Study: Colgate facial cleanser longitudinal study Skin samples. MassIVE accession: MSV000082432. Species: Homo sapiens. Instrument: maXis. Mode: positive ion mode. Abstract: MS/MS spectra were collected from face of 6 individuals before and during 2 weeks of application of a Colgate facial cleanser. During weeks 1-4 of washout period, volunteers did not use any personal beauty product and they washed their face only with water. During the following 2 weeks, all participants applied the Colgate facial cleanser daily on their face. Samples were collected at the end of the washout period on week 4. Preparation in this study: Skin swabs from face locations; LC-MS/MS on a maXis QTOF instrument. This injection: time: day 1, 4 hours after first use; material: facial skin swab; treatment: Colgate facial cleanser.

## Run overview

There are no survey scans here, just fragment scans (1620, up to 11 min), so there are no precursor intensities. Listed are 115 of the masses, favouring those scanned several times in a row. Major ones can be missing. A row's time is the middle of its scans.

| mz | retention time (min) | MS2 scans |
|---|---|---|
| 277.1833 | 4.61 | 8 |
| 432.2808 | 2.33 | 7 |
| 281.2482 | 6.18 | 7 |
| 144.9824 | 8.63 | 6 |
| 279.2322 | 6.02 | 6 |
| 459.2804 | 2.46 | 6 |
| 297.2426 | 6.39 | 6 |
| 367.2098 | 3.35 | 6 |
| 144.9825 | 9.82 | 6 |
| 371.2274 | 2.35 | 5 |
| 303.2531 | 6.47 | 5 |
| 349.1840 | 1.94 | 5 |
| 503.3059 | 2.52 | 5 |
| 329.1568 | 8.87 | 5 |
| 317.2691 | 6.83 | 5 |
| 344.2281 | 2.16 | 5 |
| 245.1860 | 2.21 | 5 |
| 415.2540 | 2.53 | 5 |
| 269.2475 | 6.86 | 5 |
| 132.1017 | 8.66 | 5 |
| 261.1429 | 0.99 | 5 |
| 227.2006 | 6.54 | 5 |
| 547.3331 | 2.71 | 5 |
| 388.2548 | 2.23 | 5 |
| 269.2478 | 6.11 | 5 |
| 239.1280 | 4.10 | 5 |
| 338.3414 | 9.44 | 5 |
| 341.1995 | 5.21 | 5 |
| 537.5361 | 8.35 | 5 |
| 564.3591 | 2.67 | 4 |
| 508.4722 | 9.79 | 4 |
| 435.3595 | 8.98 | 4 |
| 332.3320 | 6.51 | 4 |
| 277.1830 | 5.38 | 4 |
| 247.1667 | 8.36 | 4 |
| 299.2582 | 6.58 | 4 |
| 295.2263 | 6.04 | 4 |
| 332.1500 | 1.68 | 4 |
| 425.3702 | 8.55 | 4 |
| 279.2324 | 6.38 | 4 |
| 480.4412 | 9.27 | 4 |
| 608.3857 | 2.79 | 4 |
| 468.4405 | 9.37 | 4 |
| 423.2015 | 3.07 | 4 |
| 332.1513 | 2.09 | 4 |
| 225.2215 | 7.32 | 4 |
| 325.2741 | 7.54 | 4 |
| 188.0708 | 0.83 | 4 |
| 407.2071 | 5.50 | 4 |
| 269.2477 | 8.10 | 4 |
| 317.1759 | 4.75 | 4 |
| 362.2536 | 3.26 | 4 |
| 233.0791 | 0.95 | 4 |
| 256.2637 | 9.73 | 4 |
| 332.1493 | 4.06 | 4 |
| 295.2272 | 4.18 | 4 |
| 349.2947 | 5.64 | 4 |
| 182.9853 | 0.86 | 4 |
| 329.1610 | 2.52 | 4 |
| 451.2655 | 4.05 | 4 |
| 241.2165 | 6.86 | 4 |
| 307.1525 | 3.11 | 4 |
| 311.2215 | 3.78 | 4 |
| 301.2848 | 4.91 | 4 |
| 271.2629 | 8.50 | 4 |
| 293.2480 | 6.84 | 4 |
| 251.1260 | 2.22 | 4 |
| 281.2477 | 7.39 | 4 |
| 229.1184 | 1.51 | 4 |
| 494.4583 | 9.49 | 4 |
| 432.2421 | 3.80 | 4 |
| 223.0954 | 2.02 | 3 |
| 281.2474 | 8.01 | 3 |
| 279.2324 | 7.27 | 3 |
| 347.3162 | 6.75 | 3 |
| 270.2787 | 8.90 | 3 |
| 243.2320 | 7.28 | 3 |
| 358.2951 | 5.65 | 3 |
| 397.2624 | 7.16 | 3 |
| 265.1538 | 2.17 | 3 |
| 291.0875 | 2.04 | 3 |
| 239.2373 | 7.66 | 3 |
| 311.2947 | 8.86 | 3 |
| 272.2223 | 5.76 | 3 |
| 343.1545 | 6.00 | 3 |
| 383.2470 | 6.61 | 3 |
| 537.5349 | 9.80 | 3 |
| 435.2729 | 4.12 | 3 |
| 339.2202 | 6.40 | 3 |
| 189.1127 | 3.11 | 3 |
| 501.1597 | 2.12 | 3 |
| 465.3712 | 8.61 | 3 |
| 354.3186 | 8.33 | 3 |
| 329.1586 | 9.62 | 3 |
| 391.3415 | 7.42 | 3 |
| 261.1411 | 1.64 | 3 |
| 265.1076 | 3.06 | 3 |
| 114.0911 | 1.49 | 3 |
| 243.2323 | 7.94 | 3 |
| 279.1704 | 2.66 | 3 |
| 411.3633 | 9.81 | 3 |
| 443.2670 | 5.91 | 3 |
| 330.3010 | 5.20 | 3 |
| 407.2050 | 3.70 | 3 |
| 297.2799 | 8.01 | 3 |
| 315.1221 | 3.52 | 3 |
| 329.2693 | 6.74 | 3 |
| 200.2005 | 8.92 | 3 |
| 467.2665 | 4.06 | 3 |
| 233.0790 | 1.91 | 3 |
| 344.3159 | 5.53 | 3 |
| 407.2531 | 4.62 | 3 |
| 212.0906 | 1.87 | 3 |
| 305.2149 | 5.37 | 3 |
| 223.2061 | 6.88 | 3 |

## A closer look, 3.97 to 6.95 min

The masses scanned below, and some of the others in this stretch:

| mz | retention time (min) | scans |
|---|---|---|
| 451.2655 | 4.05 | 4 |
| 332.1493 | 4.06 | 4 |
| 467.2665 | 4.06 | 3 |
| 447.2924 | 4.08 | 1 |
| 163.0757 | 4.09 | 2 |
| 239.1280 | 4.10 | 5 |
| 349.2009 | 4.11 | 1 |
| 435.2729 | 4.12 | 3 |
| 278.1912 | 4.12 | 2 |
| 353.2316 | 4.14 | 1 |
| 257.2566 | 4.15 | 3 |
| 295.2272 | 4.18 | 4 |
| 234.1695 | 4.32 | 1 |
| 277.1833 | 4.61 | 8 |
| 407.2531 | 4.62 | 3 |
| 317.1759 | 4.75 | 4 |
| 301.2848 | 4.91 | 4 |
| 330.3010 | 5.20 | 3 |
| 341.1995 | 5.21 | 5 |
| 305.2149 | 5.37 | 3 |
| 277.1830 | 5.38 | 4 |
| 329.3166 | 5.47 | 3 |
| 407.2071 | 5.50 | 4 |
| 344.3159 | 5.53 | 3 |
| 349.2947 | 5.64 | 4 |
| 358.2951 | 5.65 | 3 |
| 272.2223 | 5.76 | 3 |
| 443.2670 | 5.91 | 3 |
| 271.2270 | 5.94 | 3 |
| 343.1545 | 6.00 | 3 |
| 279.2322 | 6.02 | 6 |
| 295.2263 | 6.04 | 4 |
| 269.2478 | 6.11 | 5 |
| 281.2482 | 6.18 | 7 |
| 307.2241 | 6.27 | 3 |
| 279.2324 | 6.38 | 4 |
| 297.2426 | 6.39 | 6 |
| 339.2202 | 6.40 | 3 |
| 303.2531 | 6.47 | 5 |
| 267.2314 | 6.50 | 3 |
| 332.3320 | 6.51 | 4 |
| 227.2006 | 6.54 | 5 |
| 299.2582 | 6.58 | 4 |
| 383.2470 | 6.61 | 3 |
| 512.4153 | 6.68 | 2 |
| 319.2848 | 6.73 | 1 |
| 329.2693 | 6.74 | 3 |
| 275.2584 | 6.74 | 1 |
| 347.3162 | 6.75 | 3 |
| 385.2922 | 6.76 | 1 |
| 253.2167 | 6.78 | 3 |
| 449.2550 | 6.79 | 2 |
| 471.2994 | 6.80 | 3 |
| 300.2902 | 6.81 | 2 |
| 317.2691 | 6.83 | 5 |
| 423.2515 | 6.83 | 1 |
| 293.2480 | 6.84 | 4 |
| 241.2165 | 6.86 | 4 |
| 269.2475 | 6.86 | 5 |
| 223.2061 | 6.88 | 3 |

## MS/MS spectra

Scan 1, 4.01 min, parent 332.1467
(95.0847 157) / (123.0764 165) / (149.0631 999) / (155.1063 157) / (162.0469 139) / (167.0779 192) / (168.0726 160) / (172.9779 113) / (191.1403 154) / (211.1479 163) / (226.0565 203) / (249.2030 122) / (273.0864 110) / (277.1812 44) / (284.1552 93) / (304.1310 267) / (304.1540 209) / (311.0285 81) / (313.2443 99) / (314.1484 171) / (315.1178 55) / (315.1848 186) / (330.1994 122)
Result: Ion formula probably C18H22NO5+. This scan alone may not settle the call.

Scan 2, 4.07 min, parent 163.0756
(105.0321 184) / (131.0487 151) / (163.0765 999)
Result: Ion formula probably C10H11O2+. This scan alone may not settle the call.

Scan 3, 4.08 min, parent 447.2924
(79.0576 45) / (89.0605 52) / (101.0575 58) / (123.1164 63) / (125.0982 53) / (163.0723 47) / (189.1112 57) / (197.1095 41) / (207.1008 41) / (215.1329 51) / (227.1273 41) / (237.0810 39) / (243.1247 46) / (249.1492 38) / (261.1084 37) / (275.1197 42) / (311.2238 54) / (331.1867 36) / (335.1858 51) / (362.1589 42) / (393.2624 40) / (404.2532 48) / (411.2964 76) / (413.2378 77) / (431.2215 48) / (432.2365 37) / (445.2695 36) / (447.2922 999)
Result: Ion formula probably C21H44NaO8+. Another ion of the same compound would help confirm this.

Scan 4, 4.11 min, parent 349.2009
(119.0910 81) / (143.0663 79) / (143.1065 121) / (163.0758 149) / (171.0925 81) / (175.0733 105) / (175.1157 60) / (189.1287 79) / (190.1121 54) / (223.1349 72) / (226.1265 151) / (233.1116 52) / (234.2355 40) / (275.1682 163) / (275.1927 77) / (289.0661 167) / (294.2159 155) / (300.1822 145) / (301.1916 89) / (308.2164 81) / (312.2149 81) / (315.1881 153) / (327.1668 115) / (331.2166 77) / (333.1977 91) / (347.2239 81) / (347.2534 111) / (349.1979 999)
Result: Ion formula probably C20H29O5+. This scan alone may not settle the call.

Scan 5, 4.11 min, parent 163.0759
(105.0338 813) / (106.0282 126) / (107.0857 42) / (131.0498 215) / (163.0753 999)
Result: C10H11O2+; most likely C10H10O2 as [M+H]+. No structure assigned.
Possible structures for C10H10O2 [M+H]+ (probability):
  Allyl benzoate, C=CCOC(=O)c1ccccc1 (17%)
  Benzoylacetone, CC(=O)CC(=O)c1ccccc1 (7%)
  1-(7-methoxycyclohepta-1,3,4,6-tetraen-1-yl)ethanone, COC1=CC=C=CC=C1C(C)=O (5%)
  not listed (71%)
Assigned peaks:
  105.0338 C7H5O+
  107.0857 C8H11+
  131.0498 C9H7O+
  163.0753 precursor

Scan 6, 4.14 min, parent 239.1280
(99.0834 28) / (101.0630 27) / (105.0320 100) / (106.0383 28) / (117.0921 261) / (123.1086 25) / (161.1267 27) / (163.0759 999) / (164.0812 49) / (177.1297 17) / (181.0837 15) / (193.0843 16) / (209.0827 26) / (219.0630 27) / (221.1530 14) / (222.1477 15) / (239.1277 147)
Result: C13H19O4+; most likely C13H18O4 as [M+H]+. No structure assigned. Likely class: Benzene and substituted derivatives. This scan alone may not settle the call.
Possible structures for C13H18O4 [M+H]+ (probability):
  1-(2-hydroxypropoxy)propan-2-yl benzoate, CC(O)COCC(C)OC(=O)c1ccccc1 (29%)
  1-(1-hydroxypropan-2-yloxy)propan-2-yl benzoate, CC(CO)OCC(C)OC(=O)c1ccccc1 (6%)
  not listed (65%)
Assigned peaks:
  117.0921 C6H13O2+
  163.0759 C10H11O2+
  239.1277 precursor

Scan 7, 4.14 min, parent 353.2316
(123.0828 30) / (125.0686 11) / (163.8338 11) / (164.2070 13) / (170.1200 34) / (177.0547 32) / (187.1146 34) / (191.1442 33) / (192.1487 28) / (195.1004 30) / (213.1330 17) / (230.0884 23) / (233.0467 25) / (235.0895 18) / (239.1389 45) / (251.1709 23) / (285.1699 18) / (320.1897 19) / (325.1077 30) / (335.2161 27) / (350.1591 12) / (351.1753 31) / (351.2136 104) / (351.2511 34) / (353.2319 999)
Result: Ion formula probably C20H33O5+. This scan alone may not settle the call.

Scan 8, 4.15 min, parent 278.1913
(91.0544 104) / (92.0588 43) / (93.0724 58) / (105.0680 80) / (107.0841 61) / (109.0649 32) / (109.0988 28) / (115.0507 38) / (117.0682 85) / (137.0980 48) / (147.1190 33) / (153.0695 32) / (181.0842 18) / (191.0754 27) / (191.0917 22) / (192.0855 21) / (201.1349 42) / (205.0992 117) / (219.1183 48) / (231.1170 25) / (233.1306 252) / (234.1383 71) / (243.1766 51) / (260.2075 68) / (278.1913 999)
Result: The ion is C20H24N+. This scan alone may not settle the call.

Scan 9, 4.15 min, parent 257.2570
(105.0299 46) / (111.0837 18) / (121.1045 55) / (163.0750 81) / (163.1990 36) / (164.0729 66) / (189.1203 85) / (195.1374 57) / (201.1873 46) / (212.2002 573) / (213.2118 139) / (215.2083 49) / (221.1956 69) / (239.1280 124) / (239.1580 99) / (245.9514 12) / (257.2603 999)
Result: Ion formula probably C15H33N2O+. This scan alone may not settle the call.

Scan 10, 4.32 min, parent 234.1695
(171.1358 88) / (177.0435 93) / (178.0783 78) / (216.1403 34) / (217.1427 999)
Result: The ion is C11H24NO4+.
Assigned peaks:
  217.1427 C11H21O4+

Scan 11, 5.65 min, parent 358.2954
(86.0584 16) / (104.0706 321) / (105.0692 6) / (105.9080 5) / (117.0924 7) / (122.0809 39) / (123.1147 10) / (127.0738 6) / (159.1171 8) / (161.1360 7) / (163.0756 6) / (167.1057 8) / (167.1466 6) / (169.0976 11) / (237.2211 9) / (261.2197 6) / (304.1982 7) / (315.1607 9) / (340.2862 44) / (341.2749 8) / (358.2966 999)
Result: The ion is C20H40NO4+.
Assigned peaks:
  104.0706 C4H10NO2+
  122.0809 C4H12NO3+
  340.2862 C20H38NO3+
  358.2966 precursor

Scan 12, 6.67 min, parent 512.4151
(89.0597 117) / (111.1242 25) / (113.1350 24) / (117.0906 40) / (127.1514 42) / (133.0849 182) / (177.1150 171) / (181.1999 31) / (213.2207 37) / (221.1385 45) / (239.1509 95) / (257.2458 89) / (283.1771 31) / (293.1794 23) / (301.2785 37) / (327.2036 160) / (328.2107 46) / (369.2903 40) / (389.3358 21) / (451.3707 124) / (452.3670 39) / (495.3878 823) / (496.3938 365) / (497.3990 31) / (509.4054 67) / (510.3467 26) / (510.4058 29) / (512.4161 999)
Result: The ion is C26H58NO8+. Likely class: Organooxygen compounds.
Assigned peaks:
  89.0597 C4H9O2+
  117.0906 C6H13O2+
  133.0849 C6H13O3+
  213.2207 C14H29O+
  221.1385 C10H21O5+
  257.2458 C16H33O2+
  327.2036 C14H31O8+
  495.3878 C26H55O8+
  512.4161 precursor

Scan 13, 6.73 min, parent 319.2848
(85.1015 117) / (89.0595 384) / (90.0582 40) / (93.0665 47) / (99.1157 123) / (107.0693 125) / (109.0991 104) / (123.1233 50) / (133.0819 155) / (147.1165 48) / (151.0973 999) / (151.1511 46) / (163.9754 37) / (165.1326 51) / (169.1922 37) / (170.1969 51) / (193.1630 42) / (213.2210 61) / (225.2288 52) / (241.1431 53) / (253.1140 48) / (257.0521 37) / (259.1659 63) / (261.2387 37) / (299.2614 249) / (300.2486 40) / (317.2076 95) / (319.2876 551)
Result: Fragments with one fitting formula: 107.0693 C4H11O3+, 99.1157 C7H15+, 89.0595 C4H9O2+, 85.1015 C6H13+. Possible markers: 89.0595 (polyethylene glycol unit). Candidate ion formulas, none certain: C18H39O4+ 0.49. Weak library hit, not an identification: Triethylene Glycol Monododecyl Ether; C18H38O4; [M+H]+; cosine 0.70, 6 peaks.

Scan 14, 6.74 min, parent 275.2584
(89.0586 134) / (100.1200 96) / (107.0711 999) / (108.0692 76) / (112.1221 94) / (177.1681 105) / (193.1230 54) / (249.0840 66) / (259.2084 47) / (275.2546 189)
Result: Tentatively 2-(2-dodecoxyethoxy)ethanol, CCCCCCCCCCCCOCCOCCO or a related isomer (C16H34O3, [M+H]+). This scan alone may not settle the call.
Assigned peaks:
  107.0711 C4H11O3+

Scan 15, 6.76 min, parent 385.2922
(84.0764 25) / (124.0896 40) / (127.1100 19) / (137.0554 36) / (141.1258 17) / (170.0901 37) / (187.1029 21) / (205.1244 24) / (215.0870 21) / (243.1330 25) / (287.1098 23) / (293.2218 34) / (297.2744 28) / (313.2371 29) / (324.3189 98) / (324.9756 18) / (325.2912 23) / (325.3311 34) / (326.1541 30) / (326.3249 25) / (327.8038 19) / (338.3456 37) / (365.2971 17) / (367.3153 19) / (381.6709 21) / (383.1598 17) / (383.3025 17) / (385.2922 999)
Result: The ion is C20H42NaO5+. Another ion of the same compound would help confirm this.

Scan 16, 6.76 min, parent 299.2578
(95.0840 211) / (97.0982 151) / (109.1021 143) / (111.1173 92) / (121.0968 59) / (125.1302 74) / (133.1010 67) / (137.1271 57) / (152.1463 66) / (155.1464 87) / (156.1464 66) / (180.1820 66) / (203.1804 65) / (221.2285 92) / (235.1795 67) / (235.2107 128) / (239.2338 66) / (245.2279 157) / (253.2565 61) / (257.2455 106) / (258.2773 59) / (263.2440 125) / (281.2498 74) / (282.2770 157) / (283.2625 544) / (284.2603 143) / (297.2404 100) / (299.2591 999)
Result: The ion is C18H35O3+.

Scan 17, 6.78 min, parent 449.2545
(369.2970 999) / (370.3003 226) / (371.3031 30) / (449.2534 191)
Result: [M+Na]+ of C20H42O7S; probably 2-[2-(2-tetradecoxyethoxy)ethoxy]ethyl hydrogen sulfate, CCCCCCCCCCCCCCOCCOCCOCCOS(=O)(=O)O or a near isomer. Likely class: Organic sulfuric acids and derivatives.
Assigned peaks:
  369.2970 C20H42NaO4+
  449.2534 precursor

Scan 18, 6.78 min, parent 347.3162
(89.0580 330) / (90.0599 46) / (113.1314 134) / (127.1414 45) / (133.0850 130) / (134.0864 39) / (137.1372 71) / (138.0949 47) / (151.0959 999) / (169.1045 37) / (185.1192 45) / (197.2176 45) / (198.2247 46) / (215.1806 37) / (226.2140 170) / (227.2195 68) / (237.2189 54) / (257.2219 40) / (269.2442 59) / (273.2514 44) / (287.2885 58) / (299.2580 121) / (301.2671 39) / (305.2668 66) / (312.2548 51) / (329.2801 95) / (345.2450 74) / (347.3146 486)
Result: C20H43O4+; most likely C20H42O4 as [M+H]+. No structure assigned. Likely class: Organooxygen compounds.
Possible structures for C20H42O4 [M+H]+ (probability):
  2-[2-(2-tetradecoxyethoxy)ethoxy]ethanol, CCCCCCCCCCCCCCOCCOCCOCCO (44%)
  1-[2-[2-(2-heptoxyethoxy)ethoxy]ethoxy]heptane, CCCCCCCOCCOCCOCCOCCCCCCC (3%)
  not listed (53%)
Assigned peaks:
  113.1314 C8H17+
  151.0959 C6H15O4+
  299.2580 C18H35O3+
  305.2668 C17H37O4+
  347.3146 precursor

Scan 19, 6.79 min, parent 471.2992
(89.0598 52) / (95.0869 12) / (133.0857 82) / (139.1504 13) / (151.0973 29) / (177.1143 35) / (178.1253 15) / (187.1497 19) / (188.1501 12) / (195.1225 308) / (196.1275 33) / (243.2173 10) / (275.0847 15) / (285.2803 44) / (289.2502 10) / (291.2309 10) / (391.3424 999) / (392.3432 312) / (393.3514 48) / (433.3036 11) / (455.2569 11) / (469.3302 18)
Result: [M+H]+ of C22H46O8S; probably CCCCCCCCCCCCCCOCCOCCOCCOCCOS(=O)(=O)O or a near isomer.
Assigned peaks:
  89.0598 C4H9O2+
  133.0857 C6H13O3+
  195.1225 C8H19O5+
  285.2803 C18H37O2+
  391.3424 C22H47O5+

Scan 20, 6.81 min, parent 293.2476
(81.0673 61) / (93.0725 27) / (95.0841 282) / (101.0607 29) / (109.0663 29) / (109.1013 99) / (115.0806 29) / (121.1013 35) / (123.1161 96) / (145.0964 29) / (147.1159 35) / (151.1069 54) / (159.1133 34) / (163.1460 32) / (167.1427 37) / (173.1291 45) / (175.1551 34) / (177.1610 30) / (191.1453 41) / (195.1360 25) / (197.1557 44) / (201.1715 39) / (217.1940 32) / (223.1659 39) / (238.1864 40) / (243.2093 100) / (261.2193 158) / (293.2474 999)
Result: The ion is C19H33O2+.

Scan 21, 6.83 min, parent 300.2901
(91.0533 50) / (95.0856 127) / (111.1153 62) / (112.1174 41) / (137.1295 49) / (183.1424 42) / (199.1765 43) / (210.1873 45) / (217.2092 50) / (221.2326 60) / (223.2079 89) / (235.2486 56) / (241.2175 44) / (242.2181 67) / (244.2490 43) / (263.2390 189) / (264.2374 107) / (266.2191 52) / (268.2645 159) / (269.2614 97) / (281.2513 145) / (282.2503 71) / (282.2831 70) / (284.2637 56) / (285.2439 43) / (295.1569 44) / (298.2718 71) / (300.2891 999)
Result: Ion formula probably C18H38NO2+.

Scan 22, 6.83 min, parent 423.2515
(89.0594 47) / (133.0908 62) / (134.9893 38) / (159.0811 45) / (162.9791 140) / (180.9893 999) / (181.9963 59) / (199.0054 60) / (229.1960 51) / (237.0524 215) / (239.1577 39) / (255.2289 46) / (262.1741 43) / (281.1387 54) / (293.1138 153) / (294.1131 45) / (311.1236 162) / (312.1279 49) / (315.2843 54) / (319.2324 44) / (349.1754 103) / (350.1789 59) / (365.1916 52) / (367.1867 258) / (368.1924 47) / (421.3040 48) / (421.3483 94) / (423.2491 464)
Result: [M+H]+ of C20H39O7P, probably dibutyl 2-dibutoxyphosphorylbutanedioate, CCCCOC(=O)CC(C(=O)OCCCC)P(=O)(OCCCC)OCCCC.
Possible structures for C20H39O7P [M+H]+ (probability):
  dibutyl 2-dibutoxyphosphorylbutanedioate, CCCCOC(=O)CC(C(=O)OCCCC)P(=O)(OCCCC)OCCCC (73%)
  not listed (27%)
Assigned peaks:
  89.0594 C4H9O2+
  159.0811 C11H11O+
  162.9791 C4H4O5P+
  180.9893 C4H6O6P+
  229.1960 C17H25+
  237.0524 C8H14O6P+
  293.1138 C12H22O6P+
  311.1236 C12H24O7P+
  349.1754 C16H30O6P+
  367.1867 C16H32O7P+
  423.2491 precursor

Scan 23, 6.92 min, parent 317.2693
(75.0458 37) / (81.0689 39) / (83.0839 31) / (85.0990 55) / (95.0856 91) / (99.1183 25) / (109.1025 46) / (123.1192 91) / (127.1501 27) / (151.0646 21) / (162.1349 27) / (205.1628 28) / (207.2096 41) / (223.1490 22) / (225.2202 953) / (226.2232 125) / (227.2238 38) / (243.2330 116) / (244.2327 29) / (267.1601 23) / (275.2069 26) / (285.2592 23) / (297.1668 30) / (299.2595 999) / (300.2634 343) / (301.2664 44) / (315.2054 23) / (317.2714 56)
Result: Probably MG 15:0, C18H36O4, as [M+H]+.
Assigned peaks:
  95.0856 C7H11+
  109.1025 C8H13+
  207.2096 C15H27+
  225.2202 C15H29O+
  243.2330 C15H31O2+
  299.2595 C18H35O3+
  317.2714 precursor

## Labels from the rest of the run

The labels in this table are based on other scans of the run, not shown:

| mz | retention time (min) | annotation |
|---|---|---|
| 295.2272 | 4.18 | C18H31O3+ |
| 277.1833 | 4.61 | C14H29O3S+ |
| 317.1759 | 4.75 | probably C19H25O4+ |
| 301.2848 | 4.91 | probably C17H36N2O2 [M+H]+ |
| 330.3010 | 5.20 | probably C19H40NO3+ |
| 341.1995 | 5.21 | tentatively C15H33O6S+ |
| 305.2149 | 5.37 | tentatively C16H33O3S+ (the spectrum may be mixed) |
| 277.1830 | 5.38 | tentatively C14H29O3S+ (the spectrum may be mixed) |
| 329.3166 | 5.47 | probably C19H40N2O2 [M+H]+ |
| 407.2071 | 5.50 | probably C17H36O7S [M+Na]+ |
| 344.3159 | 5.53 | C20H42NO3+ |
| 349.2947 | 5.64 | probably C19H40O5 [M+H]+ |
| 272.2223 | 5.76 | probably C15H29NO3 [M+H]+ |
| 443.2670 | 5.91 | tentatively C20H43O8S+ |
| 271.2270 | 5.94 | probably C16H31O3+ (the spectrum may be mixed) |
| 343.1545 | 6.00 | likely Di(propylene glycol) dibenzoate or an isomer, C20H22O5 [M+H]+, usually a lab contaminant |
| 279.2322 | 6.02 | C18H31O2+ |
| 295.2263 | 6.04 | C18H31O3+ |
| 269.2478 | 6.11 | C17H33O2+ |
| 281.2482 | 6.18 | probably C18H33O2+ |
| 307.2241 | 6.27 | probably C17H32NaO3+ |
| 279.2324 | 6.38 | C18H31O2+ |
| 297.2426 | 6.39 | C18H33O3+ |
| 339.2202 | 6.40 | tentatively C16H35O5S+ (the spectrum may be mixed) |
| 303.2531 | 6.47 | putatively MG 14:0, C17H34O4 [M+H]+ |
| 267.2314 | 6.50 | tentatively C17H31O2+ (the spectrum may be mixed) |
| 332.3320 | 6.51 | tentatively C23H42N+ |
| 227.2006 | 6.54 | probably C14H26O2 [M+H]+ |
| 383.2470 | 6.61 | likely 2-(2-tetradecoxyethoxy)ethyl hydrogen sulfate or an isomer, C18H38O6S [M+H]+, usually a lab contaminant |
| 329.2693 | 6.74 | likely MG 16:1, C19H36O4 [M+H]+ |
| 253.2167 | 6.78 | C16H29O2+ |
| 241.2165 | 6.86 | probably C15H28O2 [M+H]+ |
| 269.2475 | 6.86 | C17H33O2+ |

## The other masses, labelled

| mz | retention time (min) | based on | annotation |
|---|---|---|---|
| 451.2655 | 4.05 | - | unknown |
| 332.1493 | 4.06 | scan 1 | tentatively C18H22NO5+ |
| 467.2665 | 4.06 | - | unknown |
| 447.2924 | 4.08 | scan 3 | tentatively C21H44NaO8+ |
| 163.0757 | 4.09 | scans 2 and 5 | probably C10H10O2 [M+H]+ |
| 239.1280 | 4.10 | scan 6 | probably C13H18O4 [M+H]+ |
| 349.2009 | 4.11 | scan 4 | tentatively C20H29O5+ |
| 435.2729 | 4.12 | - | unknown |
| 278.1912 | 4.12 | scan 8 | probably C20H24N+ |
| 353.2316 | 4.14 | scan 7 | tentatively C20H33O5+ |
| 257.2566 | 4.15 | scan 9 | tentatively C15H33N2O+ |
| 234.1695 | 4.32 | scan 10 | C11H24NO4+ |
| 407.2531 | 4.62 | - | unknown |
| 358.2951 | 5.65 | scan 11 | C20H40NO4+ |
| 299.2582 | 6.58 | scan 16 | probably C18H35O3+ |
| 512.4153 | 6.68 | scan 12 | C26H58NO8+ |
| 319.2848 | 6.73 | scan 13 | unknown |
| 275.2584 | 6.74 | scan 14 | tentatively 2-(2-dodecoxyethoxy)ethanol or an isomer, C16H34O3 [M+H]+, usually a lab contaminant |
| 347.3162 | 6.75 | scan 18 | probably C20H42O4 [M+H]+ |
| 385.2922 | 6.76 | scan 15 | probably C20H42NaO5+ |
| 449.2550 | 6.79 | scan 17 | likely 2-[2-(2-tetradecoxyethoxy)ethoxy]ethyl hydrogen sulfate or an isomer, C20H42O7S [M+Na]+, usually a lab contaminant |
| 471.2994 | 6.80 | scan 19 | likely CCCCCCCCCCCCCCOCCOCCOCCOCCOS(=O)(=O)O or an isomer, C22H46O8S [M+H]+, usually a lab contaminant |
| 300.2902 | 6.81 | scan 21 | tentatively C18H38NO2+ |
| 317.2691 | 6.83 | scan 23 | likely MG 15:0, C18H36O4 [M+H]+ |
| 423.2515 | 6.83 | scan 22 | likely dibutyl 2-dibutoxyphosphorylbutanedioate, C20H39O7P [M+H]+, usually a lab contaminant |
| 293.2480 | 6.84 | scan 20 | probably C19H33O2+ |
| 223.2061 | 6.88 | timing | probably [M+H-H2O]+ of the molecule that gives 241.2165 (C15H28O2) |

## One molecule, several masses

- At 6.86 min, 2 masses probably come from one molecule, C15H28O2: 241.2165 [M+H]+ and 223.2061 [M+H-H2O]+.